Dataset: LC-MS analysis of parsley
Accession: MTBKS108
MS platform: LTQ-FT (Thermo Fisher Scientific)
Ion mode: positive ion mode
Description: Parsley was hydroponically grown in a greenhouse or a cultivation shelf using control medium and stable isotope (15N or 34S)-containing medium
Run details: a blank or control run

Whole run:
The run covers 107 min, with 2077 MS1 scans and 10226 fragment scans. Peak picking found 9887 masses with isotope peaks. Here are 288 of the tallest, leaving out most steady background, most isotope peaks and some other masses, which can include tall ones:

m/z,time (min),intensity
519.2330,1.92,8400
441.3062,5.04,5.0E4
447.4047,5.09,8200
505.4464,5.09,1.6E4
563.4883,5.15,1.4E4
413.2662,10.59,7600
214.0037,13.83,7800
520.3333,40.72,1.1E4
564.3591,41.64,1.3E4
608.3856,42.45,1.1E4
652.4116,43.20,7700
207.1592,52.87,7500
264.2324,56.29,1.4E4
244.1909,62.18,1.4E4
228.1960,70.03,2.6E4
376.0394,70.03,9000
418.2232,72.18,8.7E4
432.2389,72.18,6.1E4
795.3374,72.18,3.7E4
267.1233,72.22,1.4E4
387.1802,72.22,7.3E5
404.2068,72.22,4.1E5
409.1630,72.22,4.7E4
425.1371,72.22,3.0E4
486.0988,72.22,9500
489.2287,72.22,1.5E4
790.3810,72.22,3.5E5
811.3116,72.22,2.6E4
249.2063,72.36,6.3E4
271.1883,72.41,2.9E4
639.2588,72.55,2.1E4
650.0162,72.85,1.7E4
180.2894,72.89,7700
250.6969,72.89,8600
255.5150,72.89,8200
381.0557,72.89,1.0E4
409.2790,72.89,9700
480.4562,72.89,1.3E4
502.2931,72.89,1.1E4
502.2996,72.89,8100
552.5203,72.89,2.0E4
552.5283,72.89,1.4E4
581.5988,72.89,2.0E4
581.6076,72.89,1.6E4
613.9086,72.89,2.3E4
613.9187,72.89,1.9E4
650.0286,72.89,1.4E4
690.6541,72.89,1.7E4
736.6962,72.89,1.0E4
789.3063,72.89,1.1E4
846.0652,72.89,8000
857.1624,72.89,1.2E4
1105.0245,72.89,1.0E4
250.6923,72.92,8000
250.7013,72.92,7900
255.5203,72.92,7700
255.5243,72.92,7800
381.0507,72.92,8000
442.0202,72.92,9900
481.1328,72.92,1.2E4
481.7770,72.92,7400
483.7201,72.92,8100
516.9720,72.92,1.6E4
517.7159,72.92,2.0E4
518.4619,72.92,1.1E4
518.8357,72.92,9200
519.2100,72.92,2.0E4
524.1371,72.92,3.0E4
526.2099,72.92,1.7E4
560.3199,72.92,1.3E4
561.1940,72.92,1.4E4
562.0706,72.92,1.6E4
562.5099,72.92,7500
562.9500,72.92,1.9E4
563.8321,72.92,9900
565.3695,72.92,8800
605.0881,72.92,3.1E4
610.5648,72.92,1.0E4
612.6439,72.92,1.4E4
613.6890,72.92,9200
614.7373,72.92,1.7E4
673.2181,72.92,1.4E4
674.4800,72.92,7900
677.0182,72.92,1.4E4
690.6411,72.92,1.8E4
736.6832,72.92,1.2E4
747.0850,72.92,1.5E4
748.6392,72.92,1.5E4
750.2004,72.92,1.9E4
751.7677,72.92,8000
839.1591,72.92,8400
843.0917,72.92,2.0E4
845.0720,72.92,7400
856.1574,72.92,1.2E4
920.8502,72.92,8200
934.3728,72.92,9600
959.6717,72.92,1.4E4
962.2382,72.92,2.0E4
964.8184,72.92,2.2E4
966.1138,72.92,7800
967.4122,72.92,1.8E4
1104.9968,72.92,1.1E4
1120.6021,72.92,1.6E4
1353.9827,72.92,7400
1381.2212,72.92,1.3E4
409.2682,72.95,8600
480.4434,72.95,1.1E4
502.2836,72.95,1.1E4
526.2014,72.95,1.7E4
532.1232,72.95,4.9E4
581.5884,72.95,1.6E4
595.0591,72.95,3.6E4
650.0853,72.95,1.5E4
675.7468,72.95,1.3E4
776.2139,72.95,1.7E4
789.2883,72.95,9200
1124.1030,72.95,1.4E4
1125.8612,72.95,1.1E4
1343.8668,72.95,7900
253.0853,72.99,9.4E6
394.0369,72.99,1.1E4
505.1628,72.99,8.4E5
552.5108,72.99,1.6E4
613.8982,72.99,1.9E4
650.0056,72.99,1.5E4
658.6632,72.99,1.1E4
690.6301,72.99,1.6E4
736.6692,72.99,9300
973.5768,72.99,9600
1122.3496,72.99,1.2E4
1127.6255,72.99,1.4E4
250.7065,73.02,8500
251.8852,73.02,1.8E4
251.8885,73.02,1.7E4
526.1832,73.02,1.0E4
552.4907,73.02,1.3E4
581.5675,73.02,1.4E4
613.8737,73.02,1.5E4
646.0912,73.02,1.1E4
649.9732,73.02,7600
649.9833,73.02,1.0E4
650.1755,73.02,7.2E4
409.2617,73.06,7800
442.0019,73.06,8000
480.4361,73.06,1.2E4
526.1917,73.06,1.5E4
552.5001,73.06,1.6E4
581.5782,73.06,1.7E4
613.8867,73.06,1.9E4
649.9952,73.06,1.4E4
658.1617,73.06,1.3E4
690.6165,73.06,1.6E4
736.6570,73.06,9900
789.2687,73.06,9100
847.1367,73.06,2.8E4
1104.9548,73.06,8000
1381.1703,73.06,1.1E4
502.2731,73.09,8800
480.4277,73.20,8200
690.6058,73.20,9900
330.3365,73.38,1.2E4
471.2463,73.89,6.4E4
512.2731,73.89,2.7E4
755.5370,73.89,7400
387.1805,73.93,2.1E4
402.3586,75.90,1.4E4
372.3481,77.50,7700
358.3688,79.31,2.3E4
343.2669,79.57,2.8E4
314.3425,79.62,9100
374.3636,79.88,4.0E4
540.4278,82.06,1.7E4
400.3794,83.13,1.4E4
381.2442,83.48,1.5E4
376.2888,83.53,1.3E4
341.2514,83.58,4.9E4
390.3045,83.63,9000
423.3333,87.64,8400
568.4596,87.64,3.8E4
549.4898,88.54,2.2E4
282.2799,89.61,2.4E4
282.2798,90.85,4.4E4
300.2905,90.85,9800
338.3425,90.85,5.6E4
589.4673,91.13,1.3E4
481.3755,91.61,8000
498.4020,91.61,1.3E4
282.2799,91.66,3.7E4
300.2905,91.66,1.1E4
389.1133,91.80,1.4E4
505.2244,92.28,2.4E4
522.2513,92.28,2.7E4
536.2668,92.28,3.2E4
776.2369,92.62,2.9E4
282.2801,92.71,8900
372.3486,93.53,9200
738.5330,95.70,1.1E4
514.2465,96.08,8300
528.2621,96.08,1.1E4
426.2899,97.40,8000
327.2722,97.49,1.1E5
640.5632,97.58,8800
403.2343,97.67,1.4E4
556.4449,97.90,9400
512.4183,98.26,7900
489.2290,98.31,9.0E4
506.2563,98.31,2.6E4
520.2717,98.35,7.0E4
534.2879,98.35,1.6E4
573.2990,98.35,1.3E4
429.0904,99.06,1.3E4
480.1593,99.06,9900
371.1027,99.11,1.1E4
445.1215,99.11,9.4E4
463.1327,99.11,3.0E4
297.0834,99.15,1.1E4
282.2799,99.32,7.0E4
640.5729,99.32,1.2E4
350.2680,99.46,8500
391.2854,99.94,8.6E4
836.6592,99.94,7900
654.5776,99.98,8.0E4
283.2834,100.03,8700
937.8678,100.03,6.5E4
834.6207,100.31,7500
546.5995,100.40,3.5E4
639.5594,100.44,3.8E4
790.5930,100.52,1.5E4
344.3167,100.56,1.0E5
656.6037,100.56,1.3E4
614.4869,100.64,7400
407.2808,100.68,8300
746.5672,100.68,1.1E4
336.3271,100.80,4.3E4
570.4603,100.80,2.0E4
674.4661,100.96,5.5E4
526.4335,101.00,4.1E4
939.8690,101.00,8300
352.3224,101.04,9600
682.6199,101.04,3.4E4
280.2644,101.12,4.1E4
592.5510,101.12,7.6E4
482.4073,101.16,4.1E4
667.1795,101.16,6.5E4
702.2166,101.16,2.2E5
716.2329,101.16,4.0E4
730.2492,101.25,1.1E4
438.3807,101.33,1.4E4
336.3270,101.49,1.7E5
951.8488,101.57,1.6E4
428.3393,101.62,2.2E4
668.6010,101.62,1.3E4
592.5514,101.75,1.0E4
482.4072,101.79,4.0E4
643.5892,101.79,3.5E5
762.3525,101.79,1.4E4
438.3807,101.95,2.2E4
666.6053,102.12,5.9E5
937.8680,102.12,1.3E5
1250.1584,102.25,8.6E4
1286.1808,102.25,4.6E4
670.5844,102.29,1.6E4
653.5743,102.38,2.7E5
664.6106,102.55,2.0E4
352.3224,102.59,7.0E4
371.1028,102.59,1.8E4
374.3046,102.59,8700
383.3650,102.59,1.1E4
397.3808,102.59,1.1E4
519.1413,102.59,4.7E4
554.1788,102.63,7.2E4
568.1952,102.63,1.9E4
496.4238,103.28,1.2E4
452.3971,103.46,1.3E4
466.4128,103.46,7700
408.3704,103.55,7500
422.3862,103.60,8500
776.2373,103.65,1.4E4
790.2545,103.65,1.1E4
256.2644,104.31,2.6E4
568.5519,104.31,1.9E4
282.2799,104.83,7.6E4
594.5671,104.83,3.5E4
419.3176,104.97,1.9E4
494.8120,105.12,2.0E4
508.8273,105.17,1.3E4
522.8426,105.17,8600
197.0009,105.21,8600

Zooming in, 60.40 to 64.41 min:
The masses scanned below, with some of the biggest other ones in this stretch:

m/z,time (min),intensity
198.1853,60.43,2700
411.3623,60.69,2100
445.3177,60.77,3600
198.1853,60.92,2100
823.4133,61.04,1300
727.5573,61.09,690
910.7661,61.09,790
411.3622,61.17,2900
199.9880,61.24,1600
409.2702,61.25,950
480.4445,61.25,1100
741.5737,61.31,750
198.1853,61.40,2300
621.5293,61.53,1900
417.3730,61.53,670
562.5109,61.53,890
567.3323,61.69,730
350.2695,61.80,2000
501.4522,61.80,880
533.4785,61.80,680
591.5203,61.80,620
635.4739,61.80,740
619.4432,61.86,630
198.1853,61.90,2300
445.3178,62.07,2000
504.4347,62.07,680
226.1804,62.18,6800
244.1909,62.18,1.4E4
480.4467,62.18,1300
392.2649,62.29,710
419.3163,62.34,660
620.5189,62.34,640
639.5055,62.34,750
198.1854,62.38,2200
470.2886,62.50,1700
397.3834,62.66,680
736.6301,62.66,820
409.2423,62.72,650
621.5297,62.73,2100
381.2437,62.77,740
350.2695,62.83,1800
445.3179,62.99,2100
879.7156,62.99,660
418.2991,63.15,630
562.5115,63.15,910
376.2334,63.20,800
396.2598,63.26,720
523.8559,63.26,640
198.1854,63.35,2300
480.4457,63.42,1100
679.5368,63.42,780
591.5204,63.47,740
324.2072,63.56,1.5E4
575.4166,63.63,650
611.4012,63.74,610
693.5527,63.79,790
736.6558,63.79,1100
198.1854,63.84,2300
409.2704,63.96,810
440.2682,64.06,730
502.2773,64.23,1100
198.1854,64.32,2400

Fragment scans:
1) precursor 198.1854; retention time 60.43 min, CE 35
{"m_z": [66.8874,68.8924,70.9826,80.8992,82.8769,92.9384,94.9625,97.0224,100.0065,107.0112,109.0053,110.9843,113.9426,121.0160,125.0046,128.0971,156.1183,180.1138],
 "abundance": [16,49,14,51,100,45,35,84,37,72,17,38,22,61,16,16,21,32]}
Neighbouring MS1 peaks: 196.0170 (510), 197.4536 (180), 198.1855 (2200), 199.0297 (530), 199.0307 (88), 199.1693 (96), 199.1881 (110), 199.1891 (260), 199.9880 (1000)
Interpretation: Ion formula probably C12H24NO+. Some main peaks are unassigned, so the spectrum may be mixed.

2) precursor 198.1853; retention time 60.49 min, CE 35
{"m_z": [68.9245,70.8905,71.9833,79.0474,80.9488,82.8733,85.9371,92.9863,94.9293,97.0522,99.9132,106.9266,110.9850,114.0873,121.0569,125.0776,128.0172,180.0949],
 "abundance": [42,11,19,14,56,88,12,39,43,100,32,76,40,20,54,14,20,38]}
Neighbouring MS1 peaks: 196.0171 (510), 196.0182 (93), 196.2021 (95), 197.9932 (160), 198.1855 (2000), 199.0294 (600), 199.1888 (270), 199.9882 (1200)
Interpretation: Ion formula probably C12H24NO+. Some main peaks are unassigned, so the spectrum may be mixed.

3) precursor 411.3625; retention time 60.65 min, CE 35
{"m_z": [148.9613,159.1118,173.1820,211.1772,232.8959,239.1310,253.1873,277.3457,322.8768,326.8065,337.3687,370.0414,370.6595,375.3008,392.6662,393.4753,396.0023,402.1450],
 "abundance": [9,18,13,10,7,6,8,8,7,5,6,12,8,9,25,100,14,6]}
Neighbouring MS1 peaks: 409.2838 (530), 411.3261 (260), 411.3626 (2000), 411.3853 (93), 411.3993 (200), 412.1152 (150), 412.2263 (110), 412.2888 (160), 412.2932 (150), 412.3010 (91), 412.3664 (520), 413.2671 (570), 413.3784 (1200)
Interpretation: Ion formula probably C29H47O+. This scan alone may not settle the call. Some main peaks are unassigned, so the spectrum may be mixed.

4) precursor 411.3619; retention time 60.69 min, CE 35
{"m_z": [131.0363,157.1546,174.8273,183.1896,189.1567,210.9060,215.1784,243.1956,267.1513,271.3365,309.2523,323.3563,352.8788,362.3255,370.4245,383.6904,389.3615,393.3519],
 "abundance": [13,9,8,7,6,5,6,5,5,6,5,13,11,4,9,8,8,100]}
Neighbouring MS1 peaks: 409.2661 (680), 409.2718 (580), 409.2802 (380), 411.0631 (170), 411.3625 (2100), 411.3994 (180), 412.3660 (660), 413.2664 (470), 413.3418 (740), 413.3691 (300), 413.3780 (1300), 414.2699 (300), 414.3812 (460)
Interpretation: Ion formula probably C29H47O+. (p = 0.85).
Chance of each structure for C29H46O [M+H]+: 4,4-Dimethylcholesta-8,14,24-trienol, CC(C)=CCCC(C)C1CC=C2C3=C(CCC21C)C1(C)CCC(O)C(C)(C)C1CC3 (0.24); something else (0.76)
Peak assignments: 393.3519 C29H45+ (H2O lost)

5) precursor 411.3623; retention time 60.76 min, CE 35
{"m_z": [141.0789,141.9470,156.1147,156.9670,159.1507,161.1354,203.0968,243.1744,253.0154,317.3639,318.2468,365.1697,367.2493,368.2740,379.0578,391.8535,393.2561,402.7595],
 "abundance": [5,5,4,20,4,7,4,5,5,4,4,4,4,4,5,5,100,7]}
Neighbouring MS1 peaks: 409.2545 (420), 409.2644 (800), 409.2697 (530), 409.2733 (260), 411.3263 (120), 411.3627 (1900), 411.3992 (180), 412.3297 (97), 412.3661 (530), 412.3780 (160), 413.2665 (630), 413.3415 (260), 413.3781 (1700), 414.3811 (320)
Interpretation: Ion formula probably C29H47O+. This scan alone may not settle the call. Some main peaks are unassigned, so the spectrum may be mixed.

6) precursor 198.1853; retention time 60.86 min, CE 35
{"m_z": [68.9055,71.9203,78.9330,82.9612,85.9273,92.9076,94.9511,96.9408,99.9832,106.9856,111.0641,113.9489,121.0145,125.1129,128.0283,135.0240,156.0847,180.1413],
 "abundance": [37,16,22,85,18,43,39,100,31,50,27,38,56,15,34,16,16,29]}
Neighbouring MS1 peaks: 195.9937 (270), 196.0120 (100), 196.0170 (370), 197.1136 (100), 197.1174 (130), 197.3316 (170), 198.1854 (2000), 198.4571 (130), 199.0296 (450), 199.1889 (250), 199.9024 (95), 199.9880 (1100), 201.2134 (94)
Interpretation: Ion formula probably C12H24NO+. Some main peaks are unassigned, so the spectrum may be mixed.

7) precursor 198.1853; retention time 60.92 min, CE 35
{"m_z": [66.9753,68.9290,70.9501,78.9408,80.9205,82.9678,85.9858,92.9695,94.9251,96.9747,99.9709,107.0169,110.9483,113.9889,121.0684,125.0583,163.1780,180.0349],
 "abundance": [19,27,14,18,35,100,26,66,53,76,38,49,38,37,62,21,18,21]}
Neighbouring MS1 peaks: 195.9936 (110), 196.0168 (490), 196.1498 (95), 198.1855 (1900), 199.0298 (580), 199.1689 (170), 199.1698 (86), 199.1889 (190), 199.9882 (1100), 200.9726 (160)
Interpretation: Ion formula probably C12H24NO+. Some main peaks are unassigned, so the spectrum may be mixed.

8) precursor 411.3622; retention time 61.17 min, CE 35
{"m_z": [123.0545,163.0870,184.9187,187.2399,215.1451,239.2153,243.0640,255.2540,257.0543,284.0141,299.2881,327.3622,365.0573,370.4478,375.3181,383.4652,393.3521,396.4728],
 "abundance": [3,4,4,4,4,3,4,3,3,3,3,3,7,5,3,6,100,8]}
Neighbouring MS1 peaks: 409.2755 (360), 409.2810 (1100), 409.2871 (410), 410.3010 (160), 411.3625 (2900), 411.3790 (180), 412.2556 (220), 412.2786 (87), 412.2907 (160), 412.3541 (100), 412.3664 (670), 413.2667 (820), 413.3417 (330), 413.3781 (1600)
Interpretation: Ion formula probably C29H47O+. (p = 0.66).
Chance of each structure for C29H46O [M+H]+: 4,4-Dimethylcholesta-8,14,24-trienol, CC(C)=CCCC(C)C1CC=C2C3=C(CCC21C)C1(C)CCC(O)C(C)(C)C1CC3 (0.24); something else (0.76)
Peak assignments: 393.3521 C29H45+ (H2O lost)

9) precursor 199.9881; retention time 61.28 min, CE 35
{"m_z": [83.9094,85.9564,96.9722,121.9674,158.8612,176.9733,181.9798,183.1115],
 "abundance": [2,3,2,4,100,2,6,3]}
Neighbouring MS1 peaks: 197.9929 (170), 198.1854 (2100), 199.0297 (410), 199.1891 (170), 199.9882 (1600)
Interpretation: Likely inorganic or metal-containing ion. (p = 0.65)

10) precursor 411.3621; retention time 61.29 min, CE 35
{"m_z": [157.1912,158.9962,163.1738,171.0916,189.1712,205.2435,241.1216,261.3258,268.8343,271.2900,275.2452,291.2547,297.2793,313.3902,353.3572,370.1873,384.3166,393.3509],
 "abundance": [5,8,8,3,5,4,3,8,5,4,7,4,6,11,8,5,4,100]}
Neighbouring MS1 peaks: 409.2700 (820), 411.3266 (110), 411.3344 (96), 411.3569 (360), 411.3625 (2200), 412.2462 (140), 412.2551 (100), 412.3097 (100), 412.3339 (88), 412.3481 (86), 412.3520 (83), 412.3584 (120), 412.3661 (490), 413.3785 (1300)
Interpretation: Precursor loses H2O to 393.3509. Ranked ion formulas (unconfirmed): C29H47O+ 0.80. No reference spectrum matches.

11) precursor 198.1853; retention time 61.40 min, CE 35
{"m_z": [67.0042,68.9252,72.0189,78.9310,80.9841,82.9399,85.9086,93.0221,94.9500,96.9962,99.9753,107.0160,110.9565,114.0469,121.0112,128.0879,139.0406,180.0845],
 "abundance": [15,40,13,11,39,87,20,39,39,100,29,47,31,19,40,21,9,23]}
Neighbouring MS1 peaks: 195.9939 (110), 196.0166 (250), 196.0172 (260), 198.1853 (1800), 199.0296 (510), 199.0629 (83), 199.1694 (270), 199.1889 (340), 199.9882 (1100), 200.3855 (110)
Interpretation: Ion formula probably C12H24NO+. This scan alone may not settle the call. Some main peaks are unassigned, so the spectrum may be mixed.

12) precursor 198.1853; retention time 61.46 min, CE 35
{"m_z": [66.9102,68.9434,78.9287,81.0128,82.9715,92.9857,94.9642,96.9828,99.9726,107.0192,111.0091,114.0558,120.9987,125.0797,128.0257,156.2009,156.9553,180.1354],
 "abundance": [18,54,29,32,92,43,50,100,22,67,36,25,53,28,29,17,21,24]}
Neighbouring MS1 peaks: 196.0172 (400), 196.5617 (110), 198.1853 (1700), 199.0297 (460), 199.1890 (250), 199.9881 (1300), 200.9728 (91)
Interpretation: Ion formula probably C12H24NO+. Some main peaks are unassigned, so the spectrum may be mixed.

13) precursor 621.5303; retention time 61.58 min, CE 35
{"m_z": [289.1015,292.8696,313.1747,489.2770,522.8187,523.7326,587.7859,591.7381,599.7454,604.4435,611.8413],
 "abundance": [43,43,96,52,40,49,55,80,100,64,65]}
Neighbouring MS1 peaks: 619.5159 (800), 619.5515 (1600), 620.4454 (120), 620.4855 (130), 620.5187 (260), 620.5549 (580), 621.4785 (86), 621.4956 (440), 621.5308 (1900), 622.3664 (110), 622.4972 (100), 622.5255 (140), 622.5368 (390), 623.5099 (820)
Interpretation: Likely inorganic or metal-containing ion. (p = 0.65)

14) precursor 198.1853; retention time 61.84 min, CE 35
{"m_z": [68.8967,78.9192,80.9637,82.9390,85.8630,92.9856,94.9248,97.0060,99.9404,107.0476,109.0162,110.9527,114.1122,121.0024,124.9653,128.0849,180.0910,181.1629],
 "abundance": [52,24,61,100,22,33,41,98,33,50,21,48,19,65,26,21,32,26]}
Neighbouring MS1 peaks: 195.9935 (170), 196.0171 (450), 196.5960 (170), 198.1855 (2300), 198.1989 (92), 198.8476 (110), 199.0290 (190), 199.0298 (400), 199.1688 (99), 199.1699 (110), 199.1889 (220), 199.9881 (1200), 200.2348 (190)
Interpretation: Ion formula probably C12H24NO+. Some main peaks are unassigned, so the spectrum may be mixed.

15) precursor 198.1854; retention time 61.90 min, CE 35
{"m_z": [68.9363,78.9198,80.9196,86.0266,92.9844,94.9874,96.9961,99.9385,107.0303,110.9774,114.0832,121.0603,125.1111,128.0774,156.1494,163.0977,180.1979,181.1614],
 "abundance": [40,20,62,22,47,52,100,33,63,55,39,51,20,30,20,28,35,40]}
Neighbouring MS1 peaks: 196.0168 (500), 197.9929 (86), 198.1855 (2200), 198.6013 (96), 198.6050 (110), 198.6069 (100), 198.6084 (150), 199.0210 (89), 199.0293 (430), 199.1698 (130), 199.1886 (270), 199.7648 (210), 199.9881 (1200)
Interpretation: Ion formula probably C12H24NO+. Some main peaks are unassigned, so the spectrum may be mixed.

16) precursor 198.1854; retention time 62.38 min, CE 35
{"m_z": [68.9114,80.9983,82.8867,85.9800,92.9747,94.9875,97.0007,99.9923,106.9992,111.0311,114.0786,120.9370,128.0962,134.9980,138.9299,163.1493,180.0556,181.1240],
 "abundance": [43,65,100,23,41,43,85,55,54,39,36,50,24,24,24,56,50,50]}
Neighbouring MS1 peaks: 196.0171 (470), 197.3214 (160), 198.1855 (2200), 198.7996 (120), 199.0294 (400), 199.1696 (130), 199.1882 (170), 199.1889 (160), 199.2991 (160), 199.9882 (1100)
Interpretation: Ion formula probably C12H24NO+. This scan alone may not settle the call. Some main peaks are unassigned, so the spectrum may be mixed.

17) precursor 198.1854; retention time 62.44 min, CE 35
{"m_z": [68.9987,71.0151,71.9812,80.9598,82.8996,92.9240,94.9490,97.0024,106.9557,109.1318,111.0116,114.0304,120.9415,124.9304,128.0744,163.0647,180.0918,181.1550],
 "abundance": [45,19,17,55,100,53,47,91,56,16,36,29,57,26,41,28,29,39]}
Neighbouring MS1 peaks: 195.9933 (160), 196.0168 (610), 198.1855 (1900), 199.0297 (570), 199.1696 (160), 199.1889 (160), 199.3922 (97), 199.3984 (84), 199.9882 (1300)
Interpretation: Ion formula probably C12H24NO+. Some main peaks are unassigned, so the spectrum may be mixed.

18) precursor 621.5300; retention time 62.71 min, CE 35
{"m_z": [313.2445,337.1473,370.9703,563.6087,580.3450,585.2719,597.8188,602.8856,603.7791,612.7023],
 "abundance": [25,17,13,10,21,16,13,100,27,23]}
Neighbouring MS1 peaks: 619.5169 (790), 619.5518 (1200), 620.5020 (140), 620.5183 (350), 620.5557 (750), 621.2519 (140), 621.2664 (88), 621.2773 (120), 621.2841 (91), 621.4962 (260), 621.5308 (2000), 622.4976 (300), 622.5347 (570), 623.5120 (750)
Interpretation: Likely inorganic or metal-containing ion. (p = 0.65)

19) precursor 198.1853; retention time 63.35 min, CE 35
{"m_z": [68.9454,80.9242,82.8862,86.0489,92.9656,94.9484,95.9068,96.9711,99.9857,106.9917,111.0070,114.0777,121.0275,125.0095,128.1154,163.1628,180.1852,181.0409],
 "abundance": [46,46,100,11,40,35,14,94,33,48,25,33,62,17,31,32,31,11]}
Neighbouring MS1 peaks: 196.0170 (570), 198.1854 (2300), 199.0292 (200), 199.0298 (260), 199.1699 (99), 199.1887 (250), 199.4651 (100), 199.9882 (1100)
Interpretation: Ion formula probably C12H24NO+. Some main peaks are unassigned, so the spectrum may be mixed.

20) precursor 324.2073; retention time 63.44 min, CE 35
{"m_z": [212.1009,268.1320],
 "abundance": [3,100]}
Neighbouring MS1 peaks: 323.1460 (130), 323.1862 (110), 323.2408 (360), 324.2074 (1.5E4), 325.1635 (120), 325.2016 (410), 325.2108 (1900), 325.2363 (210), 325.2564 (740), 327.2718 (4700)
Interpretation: Ion formula probably C20H26N3O+. This scan alone may not settle the call. Some main peaks are unassigned, so the spectrum may be mixed.

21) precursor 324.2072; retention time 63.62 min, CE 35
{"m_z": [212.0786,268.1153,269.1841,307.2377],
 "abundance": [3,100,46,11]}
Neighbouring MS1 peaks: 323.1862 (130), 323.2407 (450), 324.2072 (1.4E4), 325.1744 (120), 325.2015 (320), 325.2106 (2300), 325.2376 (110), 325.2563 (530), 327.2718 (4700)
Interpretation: Ion formula probably C20H26N3O+. This scan alone may not settle the call. Some main peaks are unassigned, so the spectrum may be mixed.

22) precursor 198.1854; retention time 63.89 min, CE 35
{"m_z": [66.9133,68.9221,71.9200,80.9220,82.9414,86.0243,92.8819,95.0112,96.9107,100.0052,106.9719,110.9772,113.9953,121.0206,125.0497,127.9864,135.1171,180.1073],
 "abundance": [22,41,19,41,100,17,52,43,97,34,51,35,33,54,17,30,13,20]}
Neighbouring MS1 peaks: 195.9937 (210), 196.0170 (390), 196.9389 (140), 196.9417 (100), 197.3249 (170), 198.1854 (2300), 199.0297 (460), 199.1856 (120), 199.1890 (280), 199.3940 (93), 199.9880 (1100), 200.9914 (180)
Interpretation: Formula: undetermined. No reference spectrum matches.

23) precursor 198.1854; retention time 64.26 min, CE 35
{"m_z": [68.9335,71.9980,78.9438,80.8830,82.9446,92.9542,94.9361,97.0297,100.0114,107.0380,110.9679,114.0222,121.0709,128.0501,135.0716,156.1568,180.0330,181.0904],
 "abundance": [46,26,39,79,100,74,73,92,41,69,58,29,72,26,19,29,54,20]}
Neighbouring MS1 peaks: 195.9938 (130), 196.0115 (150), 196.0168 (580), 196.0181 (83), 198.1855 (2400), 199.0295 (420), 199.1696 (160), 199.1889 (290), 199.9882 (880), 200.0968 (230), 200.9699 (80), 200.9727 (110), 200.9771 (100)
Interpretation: Formula: undetermined. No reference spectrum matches.

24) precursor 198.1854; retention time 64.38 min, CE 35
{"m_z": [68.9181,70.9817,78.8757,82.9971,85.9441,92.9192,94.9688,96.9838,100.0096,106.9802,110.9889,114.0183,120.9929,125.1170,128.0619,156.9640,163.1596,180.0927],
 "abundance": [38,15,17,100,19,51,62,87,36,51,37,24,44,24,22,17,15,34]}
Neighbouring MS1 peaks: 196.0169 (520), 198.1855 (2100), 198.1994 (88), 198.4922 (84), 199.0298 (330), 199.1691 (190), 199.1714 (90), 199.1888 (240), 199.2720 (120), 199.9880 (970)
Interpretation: Formula: undetermined. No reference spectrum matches.

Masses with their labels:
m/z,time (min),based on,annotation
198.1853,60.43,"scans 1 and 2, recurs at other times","tentatively C12H24NO+ (the spectrum may be mixed) (perhaps background, or a peak's tail)"
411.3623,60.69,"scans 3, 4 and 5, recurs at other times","tentatively C29H47O+ (the spectrum may be mixed) (perhaps background, or a peak's tail)"
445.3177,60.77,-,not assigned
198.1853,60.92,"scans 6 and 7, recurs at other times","tentatively C12H24NO+ (the spectrum may be mixed) (perhaps background, or a peak's tail)"
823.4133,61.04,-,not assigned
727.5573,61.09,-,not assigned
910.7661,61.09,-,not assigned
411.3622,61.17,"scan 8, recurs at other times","tentatively C29H47O+ (perhaps background, or a peak's tail)"
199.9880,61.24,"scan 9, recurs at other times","probably an inorganic or metal-containing ion (perhaps background, or a peak's tail)"
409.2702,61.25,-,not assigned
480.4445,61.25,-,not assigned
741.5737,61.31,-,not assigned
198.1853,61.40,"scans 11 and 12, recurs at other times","tentatively C12H24NO+ (the spectrum may be mixed) (perhaps background, or a peak's tail)"
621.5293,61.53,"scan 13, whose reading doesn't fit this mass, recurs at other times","not assigned (perhaps background, or a peak's tail)"
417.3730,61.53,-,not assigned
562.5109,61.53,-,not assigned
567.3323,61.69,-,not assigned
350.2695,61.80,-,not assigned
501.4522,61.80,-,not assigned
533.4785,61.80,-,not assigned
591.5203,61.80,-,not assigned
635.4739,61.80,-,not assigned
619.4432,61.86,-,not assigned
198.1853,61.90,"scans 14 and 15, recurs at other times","tentatively C12H24NO+ (the spectrum may be mixed) (perhaps background, or a peak's tail)"
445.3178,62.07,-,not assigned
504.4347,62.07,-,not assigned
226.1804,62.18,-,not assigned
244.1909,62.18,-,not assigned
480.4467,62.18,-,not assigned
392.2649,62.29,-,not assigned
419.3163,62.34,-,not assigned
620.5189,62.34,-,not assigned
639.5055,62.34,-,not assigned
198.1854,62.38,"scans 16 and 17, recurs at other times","tentatively C12H24NO+ (the spectrum may be mixed) (perhaps background, or a peak's tail)"
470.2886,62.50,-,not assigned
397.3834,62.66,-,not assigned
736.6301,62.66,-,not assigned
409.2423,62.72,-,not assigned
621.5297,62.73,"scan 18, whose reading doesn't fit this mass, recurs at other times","not assigned (perhaps background, or a peak's tail)"
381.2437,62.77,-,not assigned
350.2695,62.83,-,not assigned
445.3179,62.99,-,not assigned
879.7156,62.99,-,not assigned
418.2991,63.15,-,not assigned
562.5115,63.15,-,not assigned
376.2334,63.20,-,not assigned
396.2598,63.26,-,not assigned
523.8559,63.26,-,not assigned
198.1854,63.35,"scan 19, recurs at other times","tentatively C12H24NO+ (the spectrum may be mixed) (perhaps background, or a peak's tail)"
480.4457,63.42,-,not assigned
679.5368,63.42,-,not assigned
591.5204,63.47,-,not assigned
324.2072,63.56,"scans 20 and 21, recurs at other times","tentatively C20H26N3O+ (the spectrum may be mixed) (perhaps background, or a peak's tail)"
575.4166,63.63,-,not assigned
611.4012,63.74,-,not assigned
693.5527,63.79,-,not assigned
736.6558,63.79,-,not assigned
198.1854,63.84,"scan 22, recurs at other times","not assigned (perhaps background, or a peak's tail)"
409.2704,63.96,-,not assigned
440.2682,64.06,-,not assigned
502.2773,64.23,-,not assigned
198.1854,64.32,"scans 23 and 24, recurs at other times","not assigned (perhaps background, or a peak's tail)"